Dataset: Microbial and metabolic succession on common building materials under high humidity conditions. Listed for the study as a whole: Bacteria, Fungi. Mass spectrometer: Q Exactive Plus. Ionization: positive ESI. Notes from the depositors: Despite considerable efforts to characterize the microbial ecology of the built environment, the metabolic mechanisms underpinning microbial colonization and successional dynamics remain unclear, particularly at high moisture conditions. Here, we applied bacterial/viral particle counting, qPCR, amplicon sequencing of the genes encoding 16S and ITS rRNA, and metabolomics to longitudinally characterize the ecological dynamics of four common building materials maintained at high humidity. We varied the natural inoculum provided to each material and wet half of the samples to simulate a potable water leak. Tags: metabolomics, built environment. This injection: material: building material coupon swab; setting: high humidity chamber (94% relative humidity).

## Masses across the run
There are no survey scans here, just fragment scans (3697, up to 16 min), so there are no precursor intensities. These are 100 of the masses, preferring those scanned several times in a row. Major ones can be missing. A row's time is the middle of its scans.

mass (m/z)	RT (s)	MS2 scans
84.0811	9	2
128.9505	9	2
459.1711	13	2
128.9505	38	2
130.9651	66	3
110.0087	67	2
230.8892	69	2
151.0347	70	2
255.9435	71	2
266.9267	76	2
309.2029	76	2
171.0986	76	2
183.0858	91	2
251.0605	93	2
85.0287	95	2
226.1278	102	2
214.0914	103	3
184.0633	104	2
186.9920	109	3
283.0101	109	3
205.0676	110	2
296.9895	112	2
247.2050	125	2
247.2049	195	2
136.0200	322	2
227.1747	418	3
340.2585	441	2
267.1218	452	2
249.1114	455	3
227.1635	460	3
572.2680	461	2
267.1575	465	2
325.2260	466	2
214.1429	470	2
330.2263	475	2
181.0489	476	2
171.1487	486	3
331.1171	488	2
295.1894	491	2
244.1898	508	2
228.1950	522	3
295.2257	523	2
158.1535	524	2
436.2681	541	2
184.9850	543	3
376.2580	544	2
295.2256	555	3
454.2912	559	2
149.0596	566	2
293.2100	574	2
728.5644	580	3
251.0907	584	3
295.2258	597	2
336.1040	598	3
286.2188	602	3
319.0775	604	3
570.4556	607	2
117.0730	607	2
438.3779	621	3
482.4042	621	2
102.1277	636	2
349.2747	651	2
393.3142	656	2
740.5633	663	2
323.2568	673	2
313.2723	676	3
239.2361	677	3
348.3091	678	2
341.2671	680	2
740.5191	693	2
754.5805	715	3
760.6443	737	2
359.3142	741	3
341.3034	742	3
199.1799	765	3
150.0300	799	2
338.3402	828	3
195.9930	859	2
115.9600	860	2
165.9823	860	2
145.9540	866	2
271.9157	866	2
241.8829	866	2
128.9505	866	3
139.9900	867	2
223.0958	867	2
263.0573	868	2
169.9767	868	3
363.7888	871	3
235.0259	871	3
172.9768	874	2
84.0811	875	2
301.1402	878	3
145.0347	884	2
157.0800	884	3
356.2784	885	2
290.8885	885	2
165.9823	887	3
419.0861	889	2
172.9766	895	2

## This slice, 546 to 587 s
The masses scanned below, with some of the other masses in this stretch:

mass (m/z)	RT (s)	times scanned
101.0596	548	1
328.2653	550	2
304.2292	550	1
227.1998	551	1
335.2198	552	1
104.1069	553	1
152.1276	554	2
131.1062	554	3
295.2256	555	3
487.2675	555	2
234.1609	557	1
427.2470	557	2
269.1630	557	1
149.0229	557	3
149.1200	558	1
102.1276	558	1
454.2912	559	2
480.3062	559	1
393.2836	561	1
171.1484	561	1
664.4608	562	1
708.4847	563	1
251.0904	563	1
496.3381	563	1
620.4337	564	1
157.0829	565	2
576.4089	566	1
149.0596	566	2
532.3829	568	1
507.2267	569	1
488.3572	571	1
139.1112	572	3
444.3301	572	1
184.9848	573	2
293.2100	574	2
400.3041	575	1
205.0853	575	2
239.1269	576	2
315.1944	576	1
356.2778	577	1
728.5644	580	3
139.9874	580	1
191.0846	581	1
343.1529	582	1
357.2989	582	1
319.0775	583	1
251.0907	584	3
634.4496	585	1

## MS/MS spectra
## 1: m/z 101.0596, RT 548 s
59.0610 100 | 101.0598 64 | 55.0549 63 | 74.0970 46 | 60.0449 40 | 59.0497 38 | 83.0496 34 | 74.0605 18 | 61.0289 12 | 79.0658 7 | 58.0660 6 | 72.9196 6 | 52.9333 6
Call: The ion is C5H9O2+.

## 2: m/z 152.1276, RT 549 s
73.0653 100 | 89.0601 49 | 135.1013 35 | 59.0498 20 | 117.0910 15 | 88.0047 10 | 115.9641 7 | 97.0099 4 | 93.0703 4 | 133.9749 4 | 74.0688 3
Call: [M+NH4]+ of C6H14O3; best candidate, uncertain: 2-(2-Ethoxyethoxy)ethanol, CCOCCOCCO. Likely class: Organooxygen compounds.
Structure candidates for C6H14O3 [M+NH4]+, most likely first:
- 2-(2-Ethoxyethoxy)ethanol, CCOCCOCCO: 0.64
- other: 0.36
Annotated peaks:
- 135.1013 C6H15O3+
- 117.0910 C6H13O2+
- 89.0601 C4H9O2+
- 73.0653 C4H9O+
- 59.0498 C3H7O+

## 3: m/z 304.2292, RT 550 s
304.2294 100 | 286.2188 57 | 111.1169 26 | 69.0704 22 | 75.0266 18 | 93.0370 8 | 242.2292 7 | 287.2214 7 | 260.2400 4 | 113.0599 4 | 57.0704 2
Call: Neutral losses: H2O to 286.2188. Formula candidates: C16H34NO2S+ 0.61. Top candidate: [M+H]+ of C16H33NO2S. Assuming C16H34NO2S+: assigned ions: 286.2188 C16H32NOS+, 260.2400 C15H34NS+, 113.0599 C6H9O2+, 111.1169 C8H15+, 93.0370 C3H9OS+, 75.0266 C3H7S+, 69.0704 C5H9+. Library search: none.

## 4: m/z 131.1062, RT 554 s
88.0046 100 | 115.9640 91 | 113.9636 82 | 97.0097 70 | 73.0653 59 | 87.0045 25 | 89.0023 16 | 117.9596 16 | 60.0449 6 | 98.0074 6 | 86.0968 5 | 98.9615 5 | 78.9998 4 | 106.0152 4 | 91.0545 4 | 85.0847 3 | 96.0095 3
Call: Ion C7H15O2+, likely [M+H]+ of C7H14O2; structure open. Much of the strong signal is not assigned to this ion.

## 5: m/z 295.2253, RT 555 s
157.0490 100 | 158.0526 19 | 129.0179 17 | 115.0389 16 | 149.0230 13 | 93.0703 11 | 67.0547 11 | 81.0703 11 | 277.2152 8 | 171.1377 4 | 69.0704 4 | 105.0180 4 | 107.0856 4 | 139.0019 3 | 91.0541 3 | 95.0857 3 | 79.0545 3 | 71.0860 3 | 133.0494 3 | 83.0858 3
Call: The ion is C18H31O3+. This scan alone may not settle the call. Much of the strong signal is not assigned to this ion.

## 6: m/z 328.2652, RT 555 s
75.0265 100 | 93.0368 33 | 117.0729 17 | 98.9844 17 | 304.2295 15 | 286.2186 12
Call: Neutral losses: C3H6 to 286.2186. Formula candidates: C19H38NOS+ 0.43. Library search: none.

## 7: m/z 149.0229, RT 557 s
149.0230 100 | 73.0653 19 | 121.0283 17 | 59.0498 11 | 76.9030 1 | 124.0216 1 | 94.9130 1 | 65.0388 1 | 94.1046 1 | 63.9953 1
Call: The ion is C8H5O3+. Possibly formed in the source.

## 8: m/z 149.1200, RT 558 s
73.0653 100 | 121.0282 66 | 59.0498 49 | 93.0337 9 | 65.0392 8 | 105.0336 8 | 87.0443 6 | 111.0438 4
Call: Formula: undetermined. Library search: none.

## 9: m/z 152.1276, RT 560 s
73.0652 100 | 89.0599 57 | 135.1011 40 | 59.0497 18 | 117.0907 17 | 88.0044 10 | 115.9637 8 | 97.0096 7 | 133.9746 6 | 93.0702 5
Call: [M+NH4]+ of C6H14O3; best candidate, uncertain: 2-(2-Ethoxyethoxy)ethanol, CCOCCOCCO. Likely class: Organooxygen compounds.
Structure candidates for C6H14O3 [M+NH4]+, most likely first:
- 2-(2-Ethoxyethoxy)ethanol, CCOCCOCCO: 0.65
- other: 0.35
Annotated peaks:
- 135.1011 C6H15O3+
- 117.0907 C6H13O2+
- 89.0599 C4H9O2+
- 73.0652 C4H9O+
- 59.0497 C3H7O+

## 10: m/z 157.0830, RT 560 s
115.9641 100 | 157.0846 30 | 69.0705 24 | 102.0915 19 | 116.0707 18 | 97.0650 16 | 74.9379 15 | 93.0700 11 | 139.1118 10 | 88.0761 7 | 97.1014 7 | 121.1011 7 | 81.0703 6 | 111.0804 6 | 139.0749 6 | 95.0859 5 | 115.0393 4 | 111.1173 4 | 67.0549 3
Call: The ion is C6H14NaO3+. Another ion of the same compound would help confirm this. Much of the strong signal is not assigned to this ion.

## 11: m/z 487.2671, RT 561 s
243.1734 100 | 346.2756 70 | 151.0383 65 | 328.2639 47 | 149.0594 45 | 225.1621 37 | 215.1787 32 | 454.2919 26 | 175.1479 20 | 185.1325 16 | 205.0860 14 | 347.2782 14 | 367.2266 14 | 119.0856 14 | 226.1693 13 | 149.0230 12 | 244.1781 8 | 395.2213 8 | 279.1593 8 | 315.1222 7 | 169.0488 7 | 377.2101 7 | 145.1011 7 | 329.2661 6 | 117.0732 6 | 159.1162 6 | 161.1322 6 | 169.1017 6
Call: Best ion formula, uncertain: C28H39O7+.
Annotated peaks:
- 395.2213 C25H31O4+
- 377.2101 C25H29O3+
- 367.2266 C24H31O3+
- 315.1222 C18H19O5+
- 279.1593 C16H23O4+
- 243.1734 C17H23O+
- 215.1787 C16H23+
- 205.0860 C12H13O3+
- 185.1325 C14H17+
- 175.1479 C13H19+
- 169.1017 C13H13+
- 169.0488 C8H9O4+
- 161.1322 C12H17+
- 159.1162 C12H15+
- 151.0383 C8H7O3+
- 149.0594 C9H9O2+
- 149.0230 C8H5O3+
- 145.1011 C11H13+
- 119.0856 C9H11+

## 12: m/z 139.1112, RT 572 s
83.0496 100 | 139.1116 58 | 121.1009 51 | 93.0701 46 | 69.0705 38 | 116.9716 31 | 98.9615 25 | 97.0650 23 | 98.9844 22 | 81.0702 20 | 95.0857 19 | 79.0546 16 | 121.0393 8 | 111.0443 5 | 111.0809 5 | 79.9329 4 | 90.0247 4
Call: The ion is C9H15O+.
Structure candidates for C9H14O [M+H]+, most likely first:
- 2,4-Nonadienal, CCCCC=CC=CC=O: 0.15
- Isophorone, CC1=CC(=O)CC(C)(C)C1: 0.10
- CC(C)C1C=CC(=O)CC1: 0.04
- other: 0.71
Annotated peaks:
- 139.1116 C9H15O+ (precursor)
- 121.1009 C9H13+
- 111.0809 C7H11O+
- 97.0650 C6H9O+
- 95.0857 C7H11+
- 93.0701 C7H9+
- 83.0496 C5H7O+
- 81.0702 C6H9+
- 79.0546 C6H7+
- 69.0705 C5H9+

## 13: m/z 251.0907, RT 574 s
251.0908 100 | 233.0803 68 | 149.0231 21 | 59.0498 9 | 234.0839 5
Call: Ion C13H15O5+, likely [M+H]+ of C13H14O5; structure open.
Structure candidates for C13H14O5 [M+H]+, most likely first:
- Citrinin, CC1=c2c(C)c(O)c(C(=O)O)c(O)c2=COC1C: 0.29
- 4-(1,3-benzodioxol-5-yl)-3,3-dimethyl-4-oxobutanoic acid, CC(C)(CC(=O)O)C(=O)c1ccc2c(c1)OCO2: 0.05
- 4-(1,3-benzodioxol-5-yl)-2,3-dimethyl-4-oxobutanoic acid, CC(C(=O)O)C(C)C(=O)c1ccc2c(c1)OCO2: 0.05
- 4-(1,3-benzodioxol-5-yl)-2,2-dimethyl-4-oxobutanoic acid, CC(C)(CC(=O)c1ccc2c(c1)OCO2)C(=O)O: 0.05
- other: 0.56
Annotated peaks:
- 251.0908 C13H15O5+ (precursor)
- 233.0803 C13H13O4+
- 149.0231 C8H5O3+
- 59.0498 C3H7O+

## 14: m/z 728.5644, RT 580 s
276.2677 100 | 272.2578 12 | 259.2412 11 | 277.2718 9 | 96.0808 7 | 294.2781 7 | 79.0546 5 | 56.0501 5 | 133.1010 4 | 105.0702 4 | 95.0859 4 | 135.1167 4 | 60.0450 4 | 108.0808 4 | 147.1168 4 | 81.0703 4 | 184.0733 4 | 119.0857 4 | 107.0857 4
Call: [M+H]+ of HexCer 35:2;O3, C41H77NO9.
Annotated peaks:
- 294.2781 C19H36NO+
- 276.2677 C19H34N+
- 272.2578 C16H34NO2+
- 259.2412 C19H31+
- 135.1167 C10H15+
- 133.1010 C10H13+
- 105.0702 C8H9+
- 96.0808 C6H10N+
- 95.0859 C7H11+
- 79.0546 C6H7+
- 60.0450 C2H6NO+
- 56.0501 C3H6N+

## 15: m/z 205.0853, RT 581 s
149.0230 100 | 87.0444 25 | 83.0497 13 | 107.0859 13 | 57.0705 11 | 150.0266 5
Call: The ion is C12H13O3+.
Annotated peaks:
- 149.0230 C8H5O3+
- 107.0859 C8H11+
- 87.0444 C4H7O2+
- 83.0497 C5H7O+
- 57.0705 C4H9+

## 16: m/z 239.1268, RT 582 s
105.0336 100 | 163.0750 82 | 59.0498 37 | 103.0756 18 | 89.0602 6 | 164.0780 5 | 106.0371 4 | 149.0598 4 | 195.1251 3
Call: Ion C13H19O4+, likely [M+H]+ of C13H18O4; structure open.
Structure candidates for C13H18O4 [M+H]+, most likely first:
- 2-[2-(2-methoxyethoxy)ethoxy]-1-phenylethanone, COCCOCCOCC(=O)c1ccccc1: 0.14
- 1-(2-hydroxypropoxy)propan-2-yl benzoate, CC(O)COCC(C)OC(=O)c1ccccc1: 0.09
- other: 0.77
Annotated peaks:
- 163.0750 C10H11O2+
- 105.0336 C7H5O+
- 103.0756 C5H11O2+
- 89.0602 C4H9O2+
- 59.0498 C3H7O+

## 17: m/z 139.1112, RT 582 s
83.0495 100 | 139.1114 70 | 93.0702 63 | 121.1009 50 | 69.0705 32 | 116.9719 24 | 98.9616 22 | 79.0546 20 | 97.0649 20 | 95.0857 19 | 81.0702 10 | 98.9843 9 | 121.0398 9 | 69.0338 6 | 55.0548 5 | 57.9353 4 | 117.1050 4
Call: The ion is C9H15O+.
Structure candidates for C9H14O [M+H]+, most likely first:
- 2,4-Nonadienal, CCCCC=CC=CC=O: 0.15
- Isophorone, CC1=CC(=O)CC(C)(C)C1: 0.10
- CC(C)C1C=CC(=O)CC1: 0.04
- other: 0.71
Annotated peaks:
- 139.1114 C9H15O+ (precursor)
- 121.1009 C9H13+
- 97.0649 C6H9O+
- 95.0857 C7H11+
- 93.0702 C7H9+
- 83.0495 C5H7O+
- 81.0702 C6H9+
- 79.0546 C6H7+
- 69.0705 C5H9+
- 69.0338 C4H5O+
- 55.0548 C4H7+

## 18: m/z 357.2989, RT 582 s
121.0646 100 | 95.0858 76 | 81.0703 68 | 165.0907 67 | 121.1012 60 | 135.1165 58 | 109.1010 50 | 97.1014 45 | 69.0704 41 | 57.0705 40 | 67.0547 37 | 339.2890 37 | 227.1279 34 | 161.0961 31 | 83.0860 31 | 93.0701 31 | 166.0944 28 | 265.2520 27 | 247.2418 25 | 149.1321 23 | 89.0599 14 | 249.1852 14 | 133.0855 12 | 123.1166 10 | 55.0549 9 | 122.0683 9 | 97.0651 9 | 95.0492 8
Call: Ion C21H41O4+, likely [M+H]+ of C21H40O4; structure open. Likely class: Glycerolipids.
Annotated peaks:
- 339.2890 C21H39O3+
- 265.2520 C18H33O+
- 247.2418 C18H31+
- 165.0907 C10H13O2+
- 161.0961 C11H13O+
- 149.1321 C11H17+
- 135.1165 C10H15+
- 123.1166 C9H15+
- 121.1012 C9H13+
- 121.0646 C8H9O+
- 109.1010 C8H13+
- 97.1014 C7H13+
- 97.0651 C6H9O+
- 95.0858 C7H11+
- 95.0492 C6H7O+
- 93.0701 C7H9+
- 83.0860 C6H11+
- 81.0703 C6H9+
- 69.0704 C5H9+
- 67.0547 C5H7+
- 57.0705 C4H9+
- 55.0549 C4H7+

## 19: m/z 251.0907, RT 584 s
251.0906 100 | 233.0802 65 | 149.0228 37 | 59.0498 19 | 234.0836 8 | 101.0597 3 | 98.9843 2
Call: Ion C13H15O5+, likely [M+H]+ of C13H14O5; structure open.
Structure candidates for C13H14O5 [M+H]+, most likely first:
- Citrinin, CC1=c2c(C)c(O)c(C(=O)O)c(O)c2=COC1C: 0.29
- 4-(1,3-benzodioxol-5-yl)-3,3-dimethyl-4-oxobutanoic acid, CC(C)(CC(=O)O)C(=O)c1ccc2c(c1)OCO2: 0.05
- 4-(1,3-benzodioxol-5-yl)-2,3-dimethyl-4-oxobutanoic acid, CC(C(=O)O)C(C)C(=O)c1ccc2c(c1)OCO2: 0.05
- 4-(1,3-benzodioxol-5-yl)-2,2-dimethyl-4-oxobutanoic acid, CC(C)(CC(=O)c1ccc2c(c1)OCO2)C(=O)O: 0.05
- other: 0.56
Annotated peaks:
- 251.0906 C13H15O5+ (precursor)
- 233.0802 C13H13O4+
- 149.0228 C8H5O3+
- 101.0597 C5H9O2+
- 59.0498 C3H7O+

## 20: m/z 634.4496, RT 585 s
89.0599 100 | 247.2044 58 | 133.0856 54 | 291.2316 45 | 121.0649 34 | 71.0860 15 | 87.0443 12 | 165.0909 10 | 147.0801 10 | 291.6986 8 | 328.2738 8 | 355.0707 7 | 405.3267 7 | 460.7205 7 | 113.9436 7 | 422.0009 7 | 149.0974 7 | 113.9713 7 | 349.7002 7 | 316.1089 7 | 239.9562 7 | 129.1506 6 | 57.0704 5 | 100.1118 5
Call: [M+NH4]+ of C33H60O10; best candidate, uncertain: Nonoxynol-9, CCCCCCCCCc1ccc(OCCOCCOCCOCCOCCOCCOCCOCCOCCO)cc1. Likely class: Phenol ethers.
Structure candidates for C33H60O10 [M+NH4]+, most likely first:
- Nonoxynol-9, CCCCCCCCCc1ccc(OCCOCCOCCOCCOCCOCCOCCOCCOCCO)cc1: 0.59
- CCC(C)CCC(CC)c1ccc(OCCOCCOCCOCCOCCOCCOCCOCCOCCO)cc1: 0.06
- CCC(C)CC(C)(CC)c1ccc(OCCOCCOCCOCCOCCOCCOCCOCCOCCO)cc1: 0.05
- CCCCCCCCCc1ccccc1OCCOCCOCCOCCOCCOCCOCCOCCOCCO: 0.03
- other: 0.27
Annotated peaks:
- 291.2316 C19H31O2+
- 165.0909 C10H13O2+
- 147.0801 C10H11O+
- 133.0856 C6H13O3+
- 121.0649 C8H9O+
- 89.0599 C4H9O2+
- 87.0443 C4H7O2+
- 71.0860 C5H11+
- 57.0704 C4H9+

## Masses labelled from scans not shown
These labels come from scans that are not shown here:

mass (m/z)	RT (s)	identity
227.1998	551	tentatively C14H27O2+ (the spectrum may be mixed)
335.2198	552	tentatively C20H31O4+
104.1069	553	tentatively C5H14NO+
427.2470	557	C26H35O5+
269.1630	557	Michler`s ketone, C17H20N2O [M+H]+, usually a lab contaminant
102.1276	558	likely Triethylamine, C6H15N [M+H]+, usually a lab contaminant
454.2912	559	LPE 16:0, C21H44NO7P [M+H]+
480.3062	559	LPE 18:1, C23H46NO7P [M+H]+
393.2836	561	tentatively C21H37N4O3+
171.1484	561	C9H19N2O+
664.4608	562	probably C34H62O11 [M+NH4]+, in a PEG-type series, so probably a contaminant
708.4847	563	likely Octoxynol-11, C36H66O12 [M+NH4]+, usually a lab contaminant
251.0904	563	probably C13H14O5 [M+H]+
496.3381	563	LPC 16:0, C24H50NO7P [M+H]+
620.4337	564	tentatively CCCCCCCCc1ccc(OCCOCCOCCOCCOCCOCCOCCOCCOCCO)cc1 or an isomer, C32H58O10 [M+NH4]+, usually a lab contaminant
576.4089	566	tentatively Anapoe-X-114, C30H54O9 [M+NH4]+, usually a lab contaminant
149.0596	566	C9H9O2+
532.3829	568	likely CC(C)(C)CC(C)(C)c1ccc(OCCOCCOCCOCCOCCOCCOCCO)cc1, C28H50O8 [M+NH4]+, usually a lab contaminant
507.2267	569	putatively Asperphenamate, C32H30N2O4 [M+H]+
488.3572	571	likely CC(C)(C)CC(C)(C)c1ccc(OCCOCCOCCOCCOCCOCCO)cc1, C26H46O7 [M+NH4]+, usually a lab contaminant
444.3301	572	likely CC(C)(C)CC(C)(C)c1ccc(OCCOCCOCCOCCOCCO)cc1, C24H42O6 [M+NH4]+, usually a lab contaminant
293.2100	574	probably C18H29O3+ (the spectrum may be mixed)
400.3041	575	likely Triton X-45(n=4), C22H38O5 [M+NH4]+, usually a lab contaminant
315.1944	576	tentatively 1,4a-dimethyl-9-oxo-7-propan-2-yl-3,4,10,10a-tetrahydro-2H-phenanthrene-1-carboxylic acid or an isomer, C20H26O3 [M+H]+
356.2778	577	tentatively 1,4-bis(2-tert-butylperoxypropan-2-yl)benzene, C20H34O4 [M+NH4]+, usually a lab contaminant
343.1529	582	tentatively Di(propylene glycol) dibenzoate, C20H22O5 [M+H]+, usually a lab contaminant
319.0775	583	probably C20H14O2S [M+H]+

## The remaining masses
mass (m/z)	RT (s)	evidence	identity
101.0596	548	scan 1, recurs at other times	probably C5H9O2+ (perhaps background, or a peak's tail)
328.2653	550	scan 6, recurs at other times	unlabelled (perhaps background, or a peak's tail)
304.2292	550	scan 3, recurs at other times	unlabelled (perhaps background, or a peak's tail)
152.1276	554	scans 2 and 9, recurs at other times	tentatively 2-(2-Ethoxyethoxy)ethanol, C6H14O3 [M+NH4]+, usually a lab contaminant (perhaps background, or a peak's tail)
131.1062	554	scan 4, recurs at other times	probably C7H14O2 [M+H]+ (the spectrum may be mixed) (perhaps background, or a peak's tail)
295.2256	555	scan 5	probably C18H31O3+ (the spectrum may be mixed)
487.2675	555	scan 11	tentatively C28H39O7+
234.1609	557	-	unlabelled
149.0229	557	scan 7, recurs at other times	probably C8H5O3+ (perhaps background, or a peak's tail)
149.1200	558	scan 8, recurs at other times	unlabelled (perhaps background, or a peak's tail)
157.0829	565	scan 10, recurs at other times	probably C6H14NaO3+ (the spectrum may be mixed) (perhaps background, or a peak's tail)
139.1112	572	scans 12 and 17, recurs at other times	C9H15O+ (perhaps background, or a peak's tail)
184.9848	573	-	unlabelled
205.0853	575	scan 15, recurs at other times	C12H13O3+ (perhaps background, or a peak's tail)
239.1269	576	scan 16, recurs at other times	probably C13H18O4 [M+H]+ (perhaps background, or a peak's tail)
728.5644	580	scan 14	HexCer 35:2;O3, C41H77NO9 [M+H]+
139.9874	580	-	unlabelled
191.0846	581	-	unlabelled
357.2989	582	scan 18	probably C21H40O4 [M+H]+
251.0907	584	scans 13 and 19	probably C13H14O5 [M+H]+
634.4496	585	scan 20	tentatively Nonoxynol-9, C33H60O10 [M+NH4]+, usually a lab contaminant